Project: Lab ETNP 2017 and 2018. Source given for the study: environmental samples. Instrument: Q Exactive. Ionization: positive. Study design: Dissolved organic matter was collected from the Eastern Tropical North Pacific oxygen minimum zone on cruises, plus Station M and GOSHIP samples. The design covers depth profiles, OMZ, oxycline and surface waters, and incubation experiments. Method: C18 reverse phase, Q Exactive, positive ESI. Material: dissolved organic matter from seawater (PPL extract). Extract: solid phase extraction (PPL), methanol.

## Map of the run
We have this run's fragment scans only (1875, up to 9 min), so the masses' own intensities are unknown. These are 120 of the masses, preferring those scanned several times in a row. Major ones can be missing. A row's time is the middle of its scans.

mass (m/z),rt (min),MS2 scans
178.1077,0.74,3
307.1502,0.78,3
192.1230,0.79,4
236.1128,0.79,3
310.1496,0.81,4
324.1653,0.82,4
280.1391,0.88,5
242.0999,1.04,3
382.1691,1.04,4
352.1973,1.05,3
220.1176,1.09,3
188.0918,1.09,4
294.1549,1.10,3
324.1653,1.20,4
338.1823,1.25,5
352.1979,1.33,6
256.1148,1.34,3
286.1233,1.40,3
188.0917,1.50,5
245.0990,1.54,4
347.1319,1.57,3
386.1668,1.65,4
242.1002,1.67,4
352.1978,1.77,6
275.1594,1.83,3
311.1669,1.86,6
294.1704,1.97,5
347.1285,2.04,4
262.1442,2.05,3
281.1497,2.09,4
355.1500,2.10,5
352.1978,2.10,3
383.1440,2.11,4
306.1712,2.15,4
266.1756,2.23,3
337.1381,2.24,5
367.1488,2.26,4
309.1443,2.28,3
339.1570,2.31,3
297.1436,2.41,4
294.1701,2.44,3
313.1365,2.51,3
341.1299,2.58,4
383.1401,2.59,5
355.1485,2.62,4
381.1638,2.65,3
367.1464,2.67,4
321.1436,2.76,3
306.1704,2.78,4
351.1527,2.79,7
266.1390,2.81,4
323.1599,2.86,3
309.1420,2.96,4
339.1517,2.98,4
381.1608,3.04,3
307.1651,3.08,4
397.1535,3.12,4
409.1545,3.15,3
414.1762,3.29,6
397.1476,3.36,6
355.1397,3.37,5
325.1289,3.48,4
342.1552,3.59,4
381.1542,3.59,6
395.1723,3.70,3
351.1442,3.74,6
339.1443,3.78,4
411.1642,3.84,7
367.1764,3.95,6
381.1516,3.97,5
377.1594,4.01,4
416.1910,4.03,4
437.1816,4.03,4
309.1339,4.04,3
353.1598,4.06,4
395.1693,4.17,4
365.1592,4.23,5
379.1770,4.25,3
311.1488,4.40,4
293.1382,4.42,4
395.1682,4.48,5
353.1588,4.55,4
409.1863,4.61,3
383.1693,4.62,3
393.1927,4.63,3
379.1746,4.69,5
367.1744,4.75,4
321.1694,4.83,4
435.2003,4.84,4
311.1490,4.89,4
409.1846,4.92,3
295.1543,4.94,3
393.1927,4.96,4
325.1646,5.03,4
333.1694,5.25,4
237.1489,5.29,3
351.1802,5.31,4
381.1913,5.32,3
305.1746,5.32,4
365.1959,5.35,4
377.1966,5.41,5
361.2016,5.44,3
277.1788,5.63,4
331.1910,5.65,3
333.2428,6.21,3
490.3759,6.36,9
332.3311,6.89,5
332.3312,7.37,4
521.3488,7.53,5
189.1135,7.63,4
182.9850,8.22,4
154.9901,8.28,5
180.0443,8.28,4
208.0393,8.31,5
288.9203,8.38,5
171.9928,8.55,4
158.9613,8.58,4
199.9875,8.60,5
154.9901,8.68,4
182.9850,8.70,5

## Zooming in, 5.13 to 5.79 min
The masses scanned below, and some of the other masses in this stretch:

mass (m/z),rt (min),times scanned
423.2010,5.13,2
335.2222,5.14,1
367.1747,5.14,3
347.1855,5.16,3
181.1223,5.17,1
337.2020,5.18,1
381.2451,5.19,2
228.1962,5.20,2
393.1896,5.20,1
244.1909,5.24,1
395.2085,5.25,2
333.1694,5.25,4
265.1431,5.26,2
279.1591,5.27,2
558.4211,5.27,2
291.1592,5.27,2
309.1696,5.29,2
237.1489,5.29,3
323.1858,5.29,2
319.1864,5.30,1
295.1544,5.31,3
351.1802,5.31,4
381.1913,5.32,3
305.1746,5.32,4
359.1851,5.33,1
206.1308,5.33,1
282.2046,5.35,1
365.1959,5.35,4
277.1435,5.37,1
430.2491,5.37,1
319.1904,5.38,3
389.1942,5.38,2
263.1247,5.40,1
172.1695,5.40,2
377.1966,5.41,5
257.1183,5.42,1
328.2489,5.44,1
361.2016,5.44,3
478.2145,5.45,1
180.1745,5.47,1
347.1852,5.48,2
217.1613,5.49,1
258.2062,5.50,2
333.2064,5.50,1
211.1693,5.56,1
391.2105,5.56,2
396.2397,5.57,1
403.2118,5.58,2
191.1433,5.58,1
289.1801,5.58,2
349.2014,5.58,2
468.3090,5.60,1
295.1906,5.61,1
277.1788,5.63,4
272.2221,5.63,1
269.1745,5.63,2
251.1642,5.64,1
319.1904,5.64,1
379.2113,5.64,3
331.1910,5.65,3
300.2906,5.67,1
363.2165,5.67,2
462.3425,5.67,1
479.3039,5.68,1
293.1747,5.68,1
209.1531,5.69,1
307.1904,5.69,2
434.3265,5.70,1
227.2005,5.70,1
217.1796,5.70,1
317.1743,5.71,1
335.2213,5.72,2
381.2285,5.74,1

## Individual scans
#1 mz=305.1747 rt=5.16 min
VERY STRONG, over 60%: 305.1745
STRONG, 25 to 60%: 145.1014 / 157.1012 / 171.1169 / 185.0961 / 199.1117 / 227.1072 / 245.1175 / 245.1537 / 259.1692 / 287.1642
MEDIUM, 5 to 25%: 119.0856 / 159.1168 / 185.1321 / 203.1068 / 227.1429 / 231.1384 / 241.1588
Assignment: Composition C18H25O4+; not identified further.
Fragment ions:
305.1745 C18H25O4+ (precursor)
287.1642 C18H23O3+ (H2O lost)
259.1692 C17H23O2+ (CH2O2 lost)
245.1537 C16H21O2+ (C2H4O2 lost)
245.1175 C15H17O3+ (C3H8O lost)
241.1588 C17H21O+ (CH2O2 + H2O lost)
231.1384 C15H19O2+ (C3H6O2 lost)
227.1429 C16H19O+ (C2H6O3 lost)
227.1072 C15H15O2+
203.1068 C13H15O2+ (C5H10O2 lost)
199.1117 C14H15O+ (C4H10O3 lost)
185.1321 C14H17+ (C4H8O4 lost)
185.0961 C13H13O+ (C5H12O3 lost)
171.1169 C13H15+ (C5H10O4 lost)
159.1168 C12H15+ (C6H10O4 lost)
157.1012 C12H13+ (C6H12O4 lost)
145.1014 C11H13+ (C7H12O4 lost)
119.0856 C9H11+ (C9H14O4 lost)

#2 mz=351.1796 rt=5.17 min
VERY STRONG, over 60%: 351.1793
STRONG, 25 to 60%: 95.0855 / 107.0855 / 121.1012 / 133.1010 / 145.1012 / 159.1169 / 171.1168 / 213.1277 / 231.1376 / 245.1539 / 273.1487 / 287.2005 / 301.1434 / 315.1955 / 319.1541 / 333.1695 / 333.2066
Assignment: C19H27O6+; most likely C19H26O6 as [M+H]+. No structure assigned.
Fragment ions:
351.1793 C19H27O6+ (precursor)
333.1695 C19H25O5+ (H2O lost)
319.1541 C18H23O5+ (CH4O lost)
301.1434 C18H21O4+
273.1487 C17H21O3+ (C2H6O3 lost)
245.1539 C16H21O2+ (C3H6O4 lost)
231.1376 C15H19O2+ (C4H8O4 lost)
213.1277 C15H17O+ (C4H10O5 lost)
171.1168 C13H15+ (C6H12O6 lost)
159.1169 C12H15+ (C7H12O6 lost)
145.1012 C11H13+
133.1010 C10H13+
121.1012 C9H13+
107.0855 C8H11+
95.0855 C7H11+

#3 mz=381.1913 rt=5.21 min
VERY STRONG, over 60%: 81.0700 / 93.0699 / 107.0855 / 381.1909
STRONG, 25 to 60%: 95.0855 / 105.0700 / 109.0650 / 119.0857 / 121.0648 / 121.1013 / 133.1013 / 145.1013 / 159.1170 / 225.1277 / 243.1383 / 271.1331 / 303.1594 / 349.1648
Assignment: C20H29O7+; most likely C20H28O7 as [M+H]+. No structure assigned.
Fragment ions:
381.1909 C20H29O7+ (precursor)
349.1648 C19H25O6+ (CH4O lost)
303.1594 C18H23O4+ (C2H6O3 lost)
271.1331 C17H19O3+
243.1383 C16H19O2+ (C4H10O5 lost)
159.1170 C12H15+
145.1013 C11H13+
133.1013 C10H13+
121.1013 C9H13+
121.0648 C8H9O+
119.0857 C9H11+
109.0650 C7H9O+
107.0855 C8H11+
105.0700 C8H9+
95.0855 C7H11+
93.0699 C7H9+
81.0700 C6H9+

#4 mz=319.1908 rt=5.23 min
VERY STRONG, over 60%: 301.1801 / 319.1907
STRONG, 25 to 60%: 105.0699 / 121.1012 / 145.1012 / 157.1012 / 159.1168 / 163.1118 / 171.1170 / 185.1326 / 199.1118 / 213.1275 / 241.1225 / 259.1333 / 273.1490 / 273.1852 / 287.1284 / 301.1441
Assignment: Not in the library, but it fragments like parthenolide (C=C1C(=O)OC2C1CCC(C)=CCCC1(C)OC21) offset by +70.0419 = +C4H6O. Likely C19H26O4, observed as [M+H]+. The scaffold is a hypothesis.
Fragment ions:
319.1907 C19H27O4+ (precursor)
301.1801 C19H25O3+ (H2O lost)
273.1852 C18H25O2+ (CH2O2 lost)
273.1490 C17H21O3+ (C2H6O lost)
259.1333 C16H19O3+ (C3H8O lost)
241.1225 C16H17O2+
213.1275 C15H17O+ (C4H10O3 lost)
199.1118 C14H15O+ (C5H12O3 lost)
185.1326 C14H17+ (C5H10O4 lost)
171.1170 C13H15+ (C6H12O4 lost)
163.1118 C11H15O+ (C8H12O3 lost)
159.1168 C12H15+ (C7H12O4 lost)
157.1012 C12H13+ (C7H14O4 lost)
145.1012 C11H13+ (C8H14O4 lost)
121.1012 C9H13+ (C10H14O4 lost)
105.0699 C8H9+

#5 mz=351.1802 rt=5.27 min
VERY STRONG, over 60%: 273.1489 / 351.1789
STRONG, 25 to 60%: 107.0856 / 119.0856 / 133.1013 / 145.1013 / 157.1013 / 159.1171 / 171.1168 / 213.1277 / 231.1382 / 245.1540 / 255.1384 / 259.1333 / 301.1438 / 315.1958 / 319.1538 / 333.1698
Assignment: C19H27O6+; most likely C19H26O6 as [M+H]+. No structure assigned.
Fragment ions:
351.1789 C19H27O6+ (precursor)
333.1698 C19H25O5+ (H2O lost)
319.1538 C18H23O5+ (CH4O lost)
301.1438 C18H21O4+
273.1489 C17H21O3+ (C2H6O3 lost)
259.1333 C16H19O3+ (C3H8O3 lost)
255.1384 C17H19O2+
245.1540 C16H21O2+ (C3H6O4 lost)
231.1382 C15H19O2+ (C4H8O4 lost)
213.1277 C15H17O+ (C4H10O5 lost)
171.1168 C13H15+ (C6H12O6 lost)
159.1171 C12H15+ (C7H12O6 lost)
157.1013 C12H13+ (C7H14O6 lost)
145.1013 C11H13+
133.1013 C10H13+
119.0856 C9H11+
107.0856 C8H11+

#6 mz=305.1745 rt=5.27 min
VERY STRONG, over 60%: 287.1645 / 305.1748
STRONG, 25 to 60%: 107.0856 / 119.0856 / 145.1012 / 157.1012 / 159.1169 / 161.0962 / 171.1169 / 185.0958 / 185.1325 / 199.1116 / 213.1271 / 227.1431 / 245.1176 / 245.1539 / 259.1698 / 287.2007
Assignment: Composition C18H25O4+; not identified further.
Fragment ions:
305.1748 C18H25O4+ (precursor)
287.1645 C18H23O3+ (H2O lost)
259.1698 C17H23O2+ (CH2O2 lost)
245.1539 C16H21O2+ (C2H4O2 lost)
245.1176 C15H17O3+ (C3H8O lost)
227.1431 C16H19O+ (C2H6O3 lost)
213.1271 C15H17O+ (C3H8O3 lost)
199.1116 C14H15O+ (C4H10O3 lost)
185.1325 C14H17+ (C4H8O4 lost)
185.0958 C13H13O+ (C5H12O3 lost)
171.1169 C13H15+ (C5H10O4 lost)
161.0962 C11H13O+ (C7H12O3 lost)
159.1169 C12H15+ (C6H10O4 lost)
157.1012 C12H13+ (C6H12O4 lost)
145.1012 C11H13+ (C7H12O4 lost)
119.0856 C9H11+ (C9H14O4 lost)
107.0856 C8H11+ (C10H14O4 lost)

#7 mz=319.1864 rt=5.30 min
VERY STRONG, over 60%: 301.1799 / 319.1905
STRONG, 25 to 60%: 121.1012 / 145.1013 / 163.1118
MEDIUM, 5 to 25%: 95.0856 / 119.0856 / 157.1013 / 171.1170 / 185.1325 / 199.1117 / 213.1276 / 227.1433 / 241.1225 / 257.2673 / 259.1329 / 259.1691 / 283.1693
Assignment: Fragments with one fitting formula: 163.1118 C11H15O+, 121.1012 C9H13+, 119.0856 C9H11+, 95.0856 C7H11+. Formula: undetermined. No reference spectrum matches.

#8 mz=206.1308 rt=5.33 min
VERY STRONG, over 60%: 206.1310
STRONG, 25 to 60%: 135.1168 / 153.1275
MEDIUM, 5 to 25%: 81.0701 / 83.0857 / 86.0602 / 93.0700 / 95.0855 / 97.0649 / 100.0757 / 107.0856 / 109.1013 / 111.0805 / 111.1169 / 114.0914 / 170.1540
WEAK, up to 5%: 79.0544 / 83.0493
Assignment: Tentative composition C10H21ClNO+.
Fragment ions:
206.1310 C10H21ClNO+ (precursor)
170.1540 C10H20NO+ (HCl lost)
114.0914 C6H12NO+ (C4H9Cl lost)
111.1169 C8H15+ (C2H6ClNO lost)
111.0805 C7H11O+
109.1013 C8H13+
107.0856 C8H11+
100.0757 C5H10NO+ (C5H11Cl lost)
97.0649 C6H9O+
95.0855 C7H11+
93.0700 C7H9+
86.0602 C4H8NO+ (C6H13Cl lost)
83.0857 C6H11+ (C4H10ClNO lost)
83.0493 C5H7O+
81.0701 C6H9+
79.0544 C6H7+

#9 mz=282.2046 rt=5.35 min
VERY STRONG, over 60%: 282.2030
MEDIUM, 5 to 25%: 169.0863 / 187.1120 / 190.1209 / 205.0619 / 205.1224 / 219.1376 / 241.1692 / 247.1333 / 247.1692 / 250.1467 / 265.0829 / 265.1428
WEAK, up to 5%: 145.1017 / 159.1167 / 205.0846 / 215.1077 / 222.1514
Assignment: Formula: undetermined. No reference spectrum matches.

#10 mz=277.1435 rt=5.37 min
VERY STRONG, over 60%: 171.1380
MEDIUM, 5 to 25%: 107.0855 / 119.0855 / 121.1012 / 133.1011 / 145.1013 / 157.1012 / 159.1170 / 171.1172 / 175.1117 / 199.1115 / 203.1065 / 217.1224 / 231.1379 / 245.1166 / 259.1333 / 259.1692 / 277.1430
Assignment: Composition C16H21O4+; not identified further.

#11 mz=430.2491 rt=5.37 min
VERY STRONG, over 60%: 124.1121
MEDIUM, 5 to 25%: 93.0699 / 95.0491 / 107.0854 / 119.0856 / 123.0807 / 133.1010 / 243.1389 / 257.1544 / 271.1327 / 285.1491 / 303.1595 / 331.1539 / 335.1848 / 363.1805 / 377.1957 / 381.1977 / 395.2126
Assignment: Precursor loses H2O + NH3 to 395.2126. Fragments with one fitting formula: 133.1010 C10H13+, 124.1121 C8H14N+, 123.0807 C8H11O+, 119.0856 C9H11+, 107.0854 C8H11+, 95.0491 C6H7O+, 93.0699 C7H9+. Tentative formulas, best first: C27H32N3O2+, score 0.27. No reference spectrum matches.

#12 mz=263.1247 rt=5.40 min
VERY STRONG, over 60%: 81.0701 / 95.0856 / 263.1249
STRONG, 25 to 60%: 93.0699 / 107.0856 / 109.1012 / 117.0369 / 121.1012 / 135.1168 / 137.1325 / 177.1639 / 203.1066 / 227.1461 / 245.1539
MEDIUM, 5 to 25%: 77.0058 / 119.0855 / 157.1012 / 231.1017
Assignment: Tentative composition C13H20NaO4+. This ion alone may not settle the call.
Fragment ions:
263.1249 C13H20NaO4+ (precursor)
203.1066 C13H15O2+
157.1012 C12H13+
137.1325 C10H17+ (C3H3NaO4 lost)
135.1168 C10H15+ (C3H5NaO4 lost)
121.1012 C9H13+ (C4H7NaO4 lost)
119.0855 C9H11+ (C4H9NaO4 lost)
109.1012 C8H13+ (C5H7NaO4 lost)
107.0856 C8H11+ (C5H9NaO4 lost)
95.0856 C7H11+ (C6H9NaO4 lost)
93.0699 C7H9+ (C6H11NaO4 lost)
81.0701 C6H9+ (C7H11NaO4 lost)

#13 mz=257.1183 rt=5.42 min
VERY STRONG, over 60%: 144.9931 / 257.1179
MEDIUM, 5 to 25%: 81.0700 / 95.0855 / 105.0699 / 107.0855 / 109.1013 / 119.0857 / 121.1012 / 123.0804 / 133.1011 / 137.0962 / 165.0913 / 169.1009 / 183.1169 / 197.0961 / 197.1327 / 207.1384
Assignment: Tentative composition C11H22NaO3S+.
Fragment ions:
257.1179 C11H22NaO3S+ (precursor)
197.0961 C9H18NaOS+ (C2H4O2 lost)
183.1169 C9H20NaS+ (C2H2O3 lost)
144.9931 C3H6NaO3S+ (C8H16 lost)
137.0962 C9H13O+
133.1011 C10H13+
123.0804 C8H11O+
121.1012 C9H13+
119.0857 C9H11+
109.1013 C8H13+
107.0855 C8H11+
105.0699 C8H9+
95.0855 C7H11+
81.0700 C6H9+

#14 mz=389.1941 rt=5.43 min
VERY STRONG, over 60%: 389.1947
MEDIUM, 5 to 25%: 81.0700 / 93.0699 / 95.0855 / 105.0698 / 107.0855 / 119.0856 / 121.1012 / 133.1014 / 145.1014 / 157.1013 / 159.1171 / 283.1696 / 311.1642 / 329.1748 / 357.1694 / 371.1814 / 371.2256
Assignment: Tentative composition C22H29O6+.
Fragment ions:
389.1947 C22H29O6+ (precursor)
357.1694 C21H25O5+ (CH4O lost)
329.1748 C20H25O4+ (C2H4O2 lost)
311.1642 C20H23O3+ (C2H6O3 lost)
283.1696 C19H23O2+ (C3H6O4 lost)
159.1171 C12H15+
157.1013 C12H13+
145.1014 C11H13+
133.1014 C10H13+
121.1012 C9H13+
119.0856 C9H11+
107.0855 C8H11+
105.0698 C8H9+
95.0855 C7H11+
93.0699 C7H9+
81.0700 C6H9+

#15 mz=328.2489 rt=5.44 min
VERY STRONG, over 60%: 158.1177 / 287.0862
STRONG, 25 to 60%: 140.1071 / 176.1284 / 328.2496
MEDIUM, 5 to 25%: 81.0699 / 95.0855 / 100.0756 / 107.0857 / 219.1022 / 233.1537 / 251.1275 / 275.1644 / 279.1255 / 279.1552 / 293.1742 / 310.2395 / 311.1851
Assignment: C18H34NO4+; most likely C18H33NO4 as [M+H]+. No structure assigned.
Fragment ions:
328.2496 C18H34NO4+ (precursor)
233.1537 C15H21O2+
176.1284 C8H18NO3+ (C10H16O lost)
158.1177 C8H16NO2+ (C10H18O2 lost)
140.1071 C8H14NO+ (C10H20O3 lost)
107.0857 C8H11+
100.0756 C5H10NO+
95.0855 C7H11+
81.0699 C6H9+
Candidates for C18H33NO4 [M+H]+, with the chance of each:
13% CC(C)CC1NC(=O)CCCCCCCC(C)OC(=O)CC1O
87% none of these

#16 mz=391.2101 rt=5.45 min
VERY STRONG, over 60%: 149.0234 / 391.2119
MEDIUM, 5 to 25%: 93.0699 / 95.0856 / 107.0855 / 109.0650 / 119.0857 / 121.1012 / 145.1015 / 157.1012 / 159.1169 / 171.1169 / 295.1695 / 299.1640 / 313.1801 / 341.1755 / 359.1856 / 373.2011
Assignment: C22H31O6+; most likely C22H30O6 as [M+H]+. No structure assigned. A better scan would help confirm this.
Fragment ions:
391.2119 C22H31O6+ (precursor)
373.2011 C22H29O5+ (H2O lost)
359.1856 C21H27O5+ (CH4O lost)
341.1755 C21H25O4+
313.1801 C20H25O3+ (C2H6O3 lost)
299.1640 C19H23O3+ (C3H8O3 lost)
295.1695 C20H23O2+
171.1169 C13H15+
159.1169 C12H15+
157.1012 C12H13+
149.0234 C8H5O3+
145.1015 C11H13+
121.1012 C9H13+
119.0857 C9H11+
109.0650 C7H9O+
107.0855 C8H11+
95.0856 C7H11+
93.0699 C7H9+

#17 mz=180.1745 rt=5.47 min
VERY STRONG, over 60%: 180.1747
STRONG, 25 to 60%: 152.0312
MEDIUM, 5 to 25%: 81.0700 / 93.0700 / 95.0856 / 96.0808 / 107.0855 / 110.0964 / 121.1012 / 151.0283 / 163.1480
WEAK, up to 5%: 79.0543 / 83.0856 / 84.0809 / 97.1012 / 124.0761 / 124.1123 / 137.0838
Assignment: Tentative composition C12H22N+. May be an in-source fragment.

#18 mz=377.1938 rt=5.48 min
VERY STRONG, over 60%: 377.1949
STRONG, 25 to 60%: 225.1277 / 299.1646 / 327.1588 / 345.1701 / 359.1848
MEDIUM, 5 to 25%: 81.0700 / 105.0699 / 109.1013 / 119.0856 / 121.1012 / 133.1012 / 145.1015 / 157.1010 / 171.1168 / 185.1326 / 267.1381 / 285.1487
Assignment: C21H29O6+; most likely C21H28O6 as [M+H]+. No structure assigned. Likely class: Prenol lipids.
Fragment ions:
377.1949 C21H29O6+ (precursor)
359.1848 C21H27O5+ (H2O lost)
345.1701 C20H25O5+ (CH4O lost)
327.1588 C20H23O4+
299.1646 C19H23O3+ (C2H6O3 lost)
285.1487 C18H21O3+ (C3H8O3 lost)
267.1381 C18H19O2+
225.1277 C16H17O+ (C5H12O5 lost)
185.1326 C14H17+ (C7H12O6 lost)
171.1168 C13H15+
157.1010 C12H13+
145.1015 C11H13+
133.1012 C10H13+
121.1012 C9H13+
119.0856 C9H11+
109.1013 C8H13+
105.0699 C8H9+
81.0700 C6H9+

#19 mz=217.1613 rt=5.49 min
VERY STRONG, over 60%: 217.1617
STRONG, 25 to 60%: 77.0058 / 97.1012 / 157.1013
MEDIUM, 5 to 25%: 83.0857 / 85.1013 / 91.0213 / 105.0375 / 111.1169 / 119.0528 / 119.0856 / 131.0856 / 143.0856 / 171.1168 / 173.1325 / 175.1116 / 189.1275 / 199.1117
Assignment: C12H25OS+; most likely C12H24OS as [M+H]+. No structure assigned.

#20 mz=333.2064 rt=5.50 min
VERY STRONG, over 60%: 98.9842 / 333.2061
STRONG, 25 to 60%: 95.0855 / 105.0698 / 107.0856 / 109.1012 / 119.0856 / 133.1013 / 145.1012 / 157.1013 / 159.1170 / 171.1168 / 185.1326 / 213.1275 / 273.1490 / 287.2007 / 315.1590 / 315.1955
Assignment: Composition C20H29O4+; not identified further.
Fragment ions:
333.2061 C20H29O4+ (precursor)
315.1955 C20H27O3+ (H2O lost)
287.2007 C19H27O2+ (CH2O2 lost)
273.1490 C17H21O3+ (C3H8O lost)
213.1275 C15H17O+ (C5H12O3 lost)
185.1326 C14H17+ (C6H12O4 lost)
171.1168 C13H15+ (C7H14O4 lost)
159.1170 C12H15+ (C8H14O4 lost)
157.1013 C12H13+ (C8H16O4 lost)
145.1012 C11H13+ (C9H16O4 lost)
133.1013 C10H13+
119.0856 C9H11+
109.1012 C8H13+
107.0856 C8H11+
105.0698 C8H9+
95.0855 C7H11+

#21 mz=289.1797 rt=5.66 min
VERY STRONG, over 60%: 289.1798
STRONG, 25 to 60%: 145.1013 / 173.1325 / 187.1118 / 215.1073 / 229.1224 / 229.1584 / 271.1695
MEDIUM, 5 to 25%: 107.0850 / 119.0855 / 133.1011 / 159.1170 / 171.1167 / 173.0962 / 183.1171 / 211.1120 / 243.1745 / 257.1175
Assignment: Composition C18H25O3+; not identified further.
Fragment ions:
289.1798 C18H25O3+ (precursor)
271.1695 C18H23O2+ (H2O lost)
243.1745 C17H23O+ (CH2O2 lost)
229.1584 C16H21O+ (C2H4O2 lost)
229.1224 C15H17O2+ (C3H8O lost)
215.1073 C14H15O2+ (C4H10O lost)
211.1120 C15H15O+
187.1118 C13H15O+ (C5H10O2 lost)
183.1171 C14H15+ (C4H10O3 lost)
173.1325 C13H17+ (C5H8O3 lost)
173.0962 C12H13O+ (C6H12O2 lost)
171.1167 C13H15+ (C5H10O3 lost)
159.1170 C12H15+ (C6H10O3 lost)
145.1013 C11H13+ (C7H12O3 lost)
133.1011 C10H13+ (C8H12O3 lost)
119.0855 C9H11+ (C9H14O3 lost)
107.0850 C8H11+ (C10H14O3 lost)

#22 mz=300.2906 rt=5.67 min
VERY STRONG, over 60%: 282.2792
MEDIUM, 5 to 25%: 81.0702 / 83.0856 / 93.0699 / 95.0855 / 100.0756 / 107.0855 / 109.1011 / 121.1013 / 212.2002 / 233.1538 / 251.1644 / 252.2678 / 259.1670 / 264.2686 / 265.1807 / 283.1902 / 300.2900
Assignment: Composition C18H38NO2+; not identified further.
Fragment ions:
300.2900 C18H38NO2+ (precursor)
282.2792 C18H36NO+ (H2O lost)
264.2686 C18H34N+ (2 H2O lost)
252.2678 C17H34N+ (CH4O2 lost)
212.2002 C13H26NO+ (C5H12O lost)
121.1013 C9H13+
109.1011 C8H13+
107.0855 C8H11+
100.0756 C5H10NO+
95.0855 C7H11+
93.0699 C7H9+
83.0856 C6H11+
81.0702 C6H9+

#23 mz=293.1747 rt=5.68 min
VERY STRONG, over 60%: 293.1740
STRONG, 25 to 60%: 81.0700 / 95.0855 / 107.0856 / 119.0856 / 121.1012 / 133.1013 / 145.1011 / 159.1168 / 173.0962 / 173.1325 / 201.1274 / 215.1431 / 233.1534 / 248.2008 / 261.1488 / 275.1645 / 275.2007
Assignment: Composition C17H25O4+; not identified further.
Fragment ions:
293.1740 C17H25O4+ (precursor)
275.1645 C17H23O3+ (H2O lost)
261.1488 C16H21O3+ (CH4O lost)
233.1534 C15H21O2+ (C2H4O2 lost)
215.1431 C15H19O+ (C2H6O3 lost)
201.1274 C14H17O+ (C3H8O3 lost)
173.1325 C13H17+ (C4H8O4 lost)
173.0962 C12H13O+ (C5H12O3 lost)
159.1168 C12H15+ (C5H10O4 lost)
145.1011 C11H13+ (C6H12O4 lost)
133.1013 C10H13+ (C7H12O4 lost)
121.1012 C9H13+ (C8H12O4 lost)
119.0856 C9H11+ (C8H14O4 lost)
107.0856 C8H11+ (C9H14O4 lost)
95.0855 C7H11+ (C10H14O4 lost)
81.0700 C6H9+

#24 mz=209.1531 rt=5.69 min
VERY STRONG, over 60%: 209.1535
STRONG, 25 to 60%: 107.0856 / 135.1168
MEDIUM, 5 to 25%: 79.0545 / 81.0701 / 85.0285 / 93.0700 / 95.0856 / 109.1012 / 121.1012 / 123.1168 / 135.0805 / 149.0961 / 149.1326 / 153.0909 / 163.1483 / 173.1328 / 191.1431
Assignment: Composition C13H21O2+; not identified further.
Fragment ions:
209.1535 C13H21O2+ (precursor)
191.1431 C13H19O+ (H2O lost)
173.1328 C13H17+ (2 H2O lost)
163.1483 C12H19+ (CH2O2 lost)
153.0909 C9H13O2+ (C4H8 lost)
149.1326 C11H17+ (C2H4O2 lost)
149.0961 C10H13O+ (C3H8O lost)
135.1168 C10H15+ (C3H6O2 lost)
135.0805 C9H11O+ (C4H10O lost)
123.1168 C9H15+ (C4H6O2 lost)
121.1012 C9H13+ (C4H8O2 lost)
109.1012 C8H13+ (C5H8O2 lost)
107.0856 C8H11+ (C5H10O2 lost)
95.0856 C7H11+ (C6H10O2 lost)
93.0700 C7H9+ (C6H12O2 lost)
85.0285 C4H5O2+ (C9H16 lost)
81.0701 C6H9+ (C7H12O2 lost)
79.0545 C6H7+ (C7H14O2 lost)

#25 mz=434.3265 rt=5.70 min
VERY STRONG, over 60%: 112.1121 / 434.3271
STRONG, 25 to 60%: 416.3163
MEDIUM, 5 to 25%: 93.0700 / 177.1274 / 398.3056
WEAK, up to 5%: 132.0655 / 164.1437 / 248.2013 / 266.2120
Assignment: Composition C26H44NO4+; not identified further.
Fragment ions:
434.3271 C26H44NO4+ (precursor)
416.3163 C26H42NO3+ (H2O lost)
398.3056 C26H40NO2+ (2 H2O lost)
177.1274 C12H17O+
112.1121 C7H14N+
93.0700 C7H9+

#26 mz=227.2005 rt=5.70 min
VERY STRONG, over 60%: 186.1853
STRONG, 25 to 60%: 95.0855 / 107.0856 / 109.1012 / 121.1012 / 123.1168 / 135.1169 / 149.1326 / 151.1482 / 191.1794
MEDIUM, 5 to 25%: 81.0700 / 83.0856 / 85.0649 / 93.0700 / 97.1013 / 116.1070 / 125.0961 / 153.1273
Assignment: C14H27O2+; most likely C14H26O2 as [M+H]+. No structure assigned.
Fragment ions:
191.1794 C14H23+ (2 H2O lost)
153.1273 C10H17O+ (C4H10O lost)
151.1482 C11H19+ (C3H8O2 lost)
149.1326 C11H17+
125.0961 C8H13O+ (C6H14O lost)
123.1168 C9H15+ (C5H12O2 lost)
121.1012 C9H13+
109.1012 C8H13+ (C6H14O2 lost)
107.0856 C8H11+
97.1013 C7H13+ (C7H14O2 lost)
95.0855 C7H11+ (C7H16O2 lost)
93.0700 C7H9+
85.0649 C5H9O+ (C9H18O lost)
83.0856 C6H11+ (C8H16O2 lost)
81.0700 C6H9+ (C8H18O2 lost)

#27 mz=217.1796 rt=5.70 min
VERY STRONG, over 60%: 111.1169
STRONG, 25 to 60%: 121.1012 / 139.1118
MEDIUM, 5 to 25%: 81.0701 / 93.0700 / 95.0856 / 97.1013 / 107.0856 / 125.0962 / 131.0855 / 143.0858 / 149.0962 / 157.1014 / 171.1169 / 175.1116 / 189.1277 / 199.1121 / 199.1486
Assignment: C12H25O3+; most likely C12H24O3 as [M+H]+. No structure assigned.
Fragment ions:
139.1118 C9H15O+
121.1012 C9H13+
111.1169 C8H15+ (C4H10O3 lost)
107.0856 C8H11+
97.1013 C7H13+ (C5H12O3 lost)
95.0856 C7H11+
93.0700 C7H9+
81.0701 C6H9+

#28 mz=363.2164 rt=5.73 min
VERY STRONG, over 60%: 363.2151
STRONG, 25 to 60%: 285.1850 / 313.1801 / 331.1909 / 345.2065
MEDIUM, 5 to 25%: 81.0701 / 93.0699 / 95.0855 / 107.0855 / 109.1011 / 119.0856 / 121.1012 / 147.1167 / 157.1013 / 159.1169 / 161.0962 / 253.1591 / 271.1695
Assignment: C21H31O5+; most likely C21H30O5 as [M+H]+. No structure assigned.
Fragment ions:
363.2151 C21H31O5+ (precursor)
345.2065 C21H29O4+ (H2O lost)
331.1909 C20H27O4+ (CH4O lost)
313.1801 C20H25O3+
285.1850 C19H25O2+ (C2H6O3 lost)
271.1695 C18H23O2+ (C3H8O3 lost)
253.1591 C18H21O+
161.0962 C11H13O+
159.1169 C12H15+
157.1013 C12H13+
147.1167 C11H15+
121.1012 C9H13+
119.0856 C9H11+
109.1011 C8H13+
107.0855 C8H11+
95.0855 C7H11+
93.0699 C7H9+
81.0701 C6H9+

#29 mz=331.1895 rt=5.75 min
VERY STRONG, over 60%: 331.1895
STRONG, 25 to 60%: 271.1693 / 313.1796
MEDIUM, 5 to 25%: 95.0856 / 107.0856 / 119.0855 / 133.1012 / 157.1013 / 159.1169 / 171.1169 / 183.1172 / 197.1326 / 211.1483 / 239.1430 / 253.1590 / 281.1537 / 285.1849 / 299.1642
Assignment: Composition C20H27O4+; not identified further.
Fragment ions:
331.1895 C20H27O4+ (precursor)
313.1796 C20H25O3+ (H2O lost)
299.1642 C19H23O3+ (CH4O lost)
285.1849 C19H25O2+ (CH2O2 lost)
281.1537 C19H21O2+
271.1693 C18H23O2+ (C2H4O2 lost)
253.1590 C18H21O+ (C2H6O3 lost)
239.1430 C17H19O+ (C3H8O3 lost)
211.1483 C16H19+ (C4H8O4 lost)
197.1326 C15H17+ (C5H10O4 lost)
183.1172 C14H15+ (C6H12O4 lost)
171.1169 C13H15+ (C7H12O4 lost)
159.1169 C12H15+ (C8H12O4 lost)
157.1013 C12H13+ (C8H14O4 lost)
133.1012 C10H13+ (C10H14O4 lost)
119.0855 C9H11+
107.0856 C8H11+
95.0856 C7H11+

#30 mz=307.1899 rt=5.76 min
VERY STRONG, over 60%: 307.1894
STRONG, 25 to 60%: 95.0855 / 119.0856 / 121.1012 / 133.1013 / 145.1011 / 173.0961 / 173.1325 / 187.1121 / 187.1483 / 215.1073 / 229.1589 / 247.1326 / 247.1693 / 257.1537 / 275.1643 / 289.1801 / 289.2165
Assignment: Composition C18H27O4+; not identified further.
Fragment ions:
307.1894 C18H27O4+ (precursor)
289.1801 C18H25O3+ (H2O lost)
275.1643 C17H23O3+ (CH4O lost)
257.1537 C17H21O2+
247.1693 C16H23O2+ (C2H4O2 lost)
247.1326 C15H19O3+ (C3H8O lost)
229.1589 C16H21O+ (C2H6O3 lost)
187.1483 C14H19+ (C4H8O4 lost)
187.1121 C13H15O+ (C5H12O3 lost)
173.1325 C13H17+ (C5H10O4 lost)
173.0961 C12H13O+ (C6H14O3 lost)
145.1011 C11H13+ (C7H14O4 lost)
133.1013 C10H13+ (C8H14O4 lost)
121.1012 C9H13+ (C9H14O4 lost)
119.0856 C9H11+ (C9H16O4 lost)
95.0855 C7H11+

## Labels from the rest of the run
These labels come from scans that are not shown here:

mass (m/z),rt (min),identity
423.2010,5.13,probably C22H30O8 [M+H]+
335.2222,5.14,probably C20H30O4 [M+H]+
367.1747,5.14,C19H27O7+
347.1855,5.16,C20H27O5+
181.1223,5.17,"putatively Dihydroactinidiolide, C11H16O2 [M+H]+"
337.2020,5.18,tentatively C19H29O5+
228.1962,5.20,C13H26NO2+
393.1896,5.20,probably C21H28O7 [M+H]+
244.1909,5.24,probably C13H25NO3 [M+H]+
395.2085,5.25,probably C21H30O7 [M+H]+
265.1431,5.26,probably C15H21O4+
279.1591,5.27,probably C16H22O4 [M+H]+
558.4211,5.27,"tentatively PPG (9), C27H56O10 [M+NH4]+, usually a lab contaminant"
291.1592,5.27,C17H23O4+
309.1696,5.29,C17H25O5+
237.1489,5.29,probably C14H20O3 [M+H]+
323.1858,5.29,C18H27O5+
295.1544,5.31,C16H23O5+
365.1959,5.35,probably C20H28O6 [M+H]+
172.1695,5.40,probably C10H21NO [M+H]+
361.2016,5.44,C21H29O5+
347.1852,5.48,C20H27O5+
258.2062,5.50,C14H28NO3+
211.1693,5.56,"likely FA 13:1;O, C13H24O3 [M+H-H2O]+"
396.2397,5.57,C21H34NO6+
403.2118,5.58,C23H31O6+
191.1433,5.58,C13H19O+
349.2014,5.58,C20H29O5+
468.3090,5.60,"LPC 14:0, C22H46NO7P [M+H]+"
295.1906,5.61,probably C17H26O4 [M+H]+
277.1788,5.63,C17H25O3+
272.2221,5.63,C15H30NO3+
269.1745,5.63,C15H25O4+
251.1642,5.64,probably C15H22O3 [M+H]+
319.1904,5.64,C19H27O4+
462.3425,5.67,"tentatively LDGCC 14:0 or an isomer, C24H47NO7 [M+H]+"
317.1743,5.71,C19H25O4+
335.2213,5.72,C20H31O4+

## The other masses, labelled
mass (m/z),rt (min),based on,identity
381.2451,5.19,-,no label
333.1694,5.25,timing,probably [M+H-H2O]+ of the molecule that gives 351.1802 (C19H26O6)
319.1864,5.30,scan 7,no label
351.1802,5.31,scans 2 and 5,probably C19H26O6 [M+H]+
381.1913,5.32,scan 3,probably C20H28O7 [M+H]+
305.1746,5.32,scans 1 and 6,C18H25O4+
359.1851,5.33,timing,probably [M+H-H2O]+ of the molecule that gives 377.1966 (C21H28O6)
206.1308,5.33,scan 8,tentatively C10H21ClNO+
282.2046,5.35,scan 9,no label
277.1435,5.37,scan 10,probably C16H21O4+
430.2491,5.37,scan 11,no label
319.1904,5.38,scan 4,probably C19H26O4 [M+H]+
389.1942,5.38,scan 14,tentatively C22H29O6+
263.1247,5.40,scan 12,tentatively C13H20NaO4+
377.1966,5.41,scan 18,probably C21H28O6 [M+H]+
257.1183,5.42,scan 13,tentatively C11H22NaO3S+
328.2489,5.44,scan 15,probably C18H33NO4 [M+H]+
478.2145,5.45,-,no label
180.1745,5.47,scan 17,tentatively C12H22N+
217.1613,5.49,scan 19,probably C12H24OS [M+H]+
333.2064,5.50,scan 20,C20H29O4+
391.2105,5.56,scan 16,probably C22H30O6 [M+H]+
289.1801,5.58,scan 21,C18H25O3+
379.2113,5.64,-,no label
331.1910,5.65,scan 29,C20H27O4+
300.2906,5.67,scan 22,C18H38NO2+
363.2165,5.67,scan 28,probably C21H30O5 [M+H]+
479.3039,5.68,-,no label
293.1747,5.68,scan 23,C17H25O4+
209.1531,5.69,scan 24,C13H21O2+
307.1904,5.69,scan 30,C18H27O4+
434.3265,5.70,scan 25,C26H44NO4+
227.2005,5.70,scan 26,probably C14H26O2 [M+H]+
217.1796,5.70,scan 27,probably C12H24O3 [M+H]+
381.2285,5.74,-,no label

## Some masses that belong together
- At 5.31 min, 2 masses probably come from one molecule, C19H26O6: 351.1802 [M+H]+ and 333.1694 [M+H-H2O]+.
- At 5.41 min, 2 masses probably come from one molecule, C21H28O6: 377.1966 [M+H]+ and 359.1851 [M+H-H2O]+.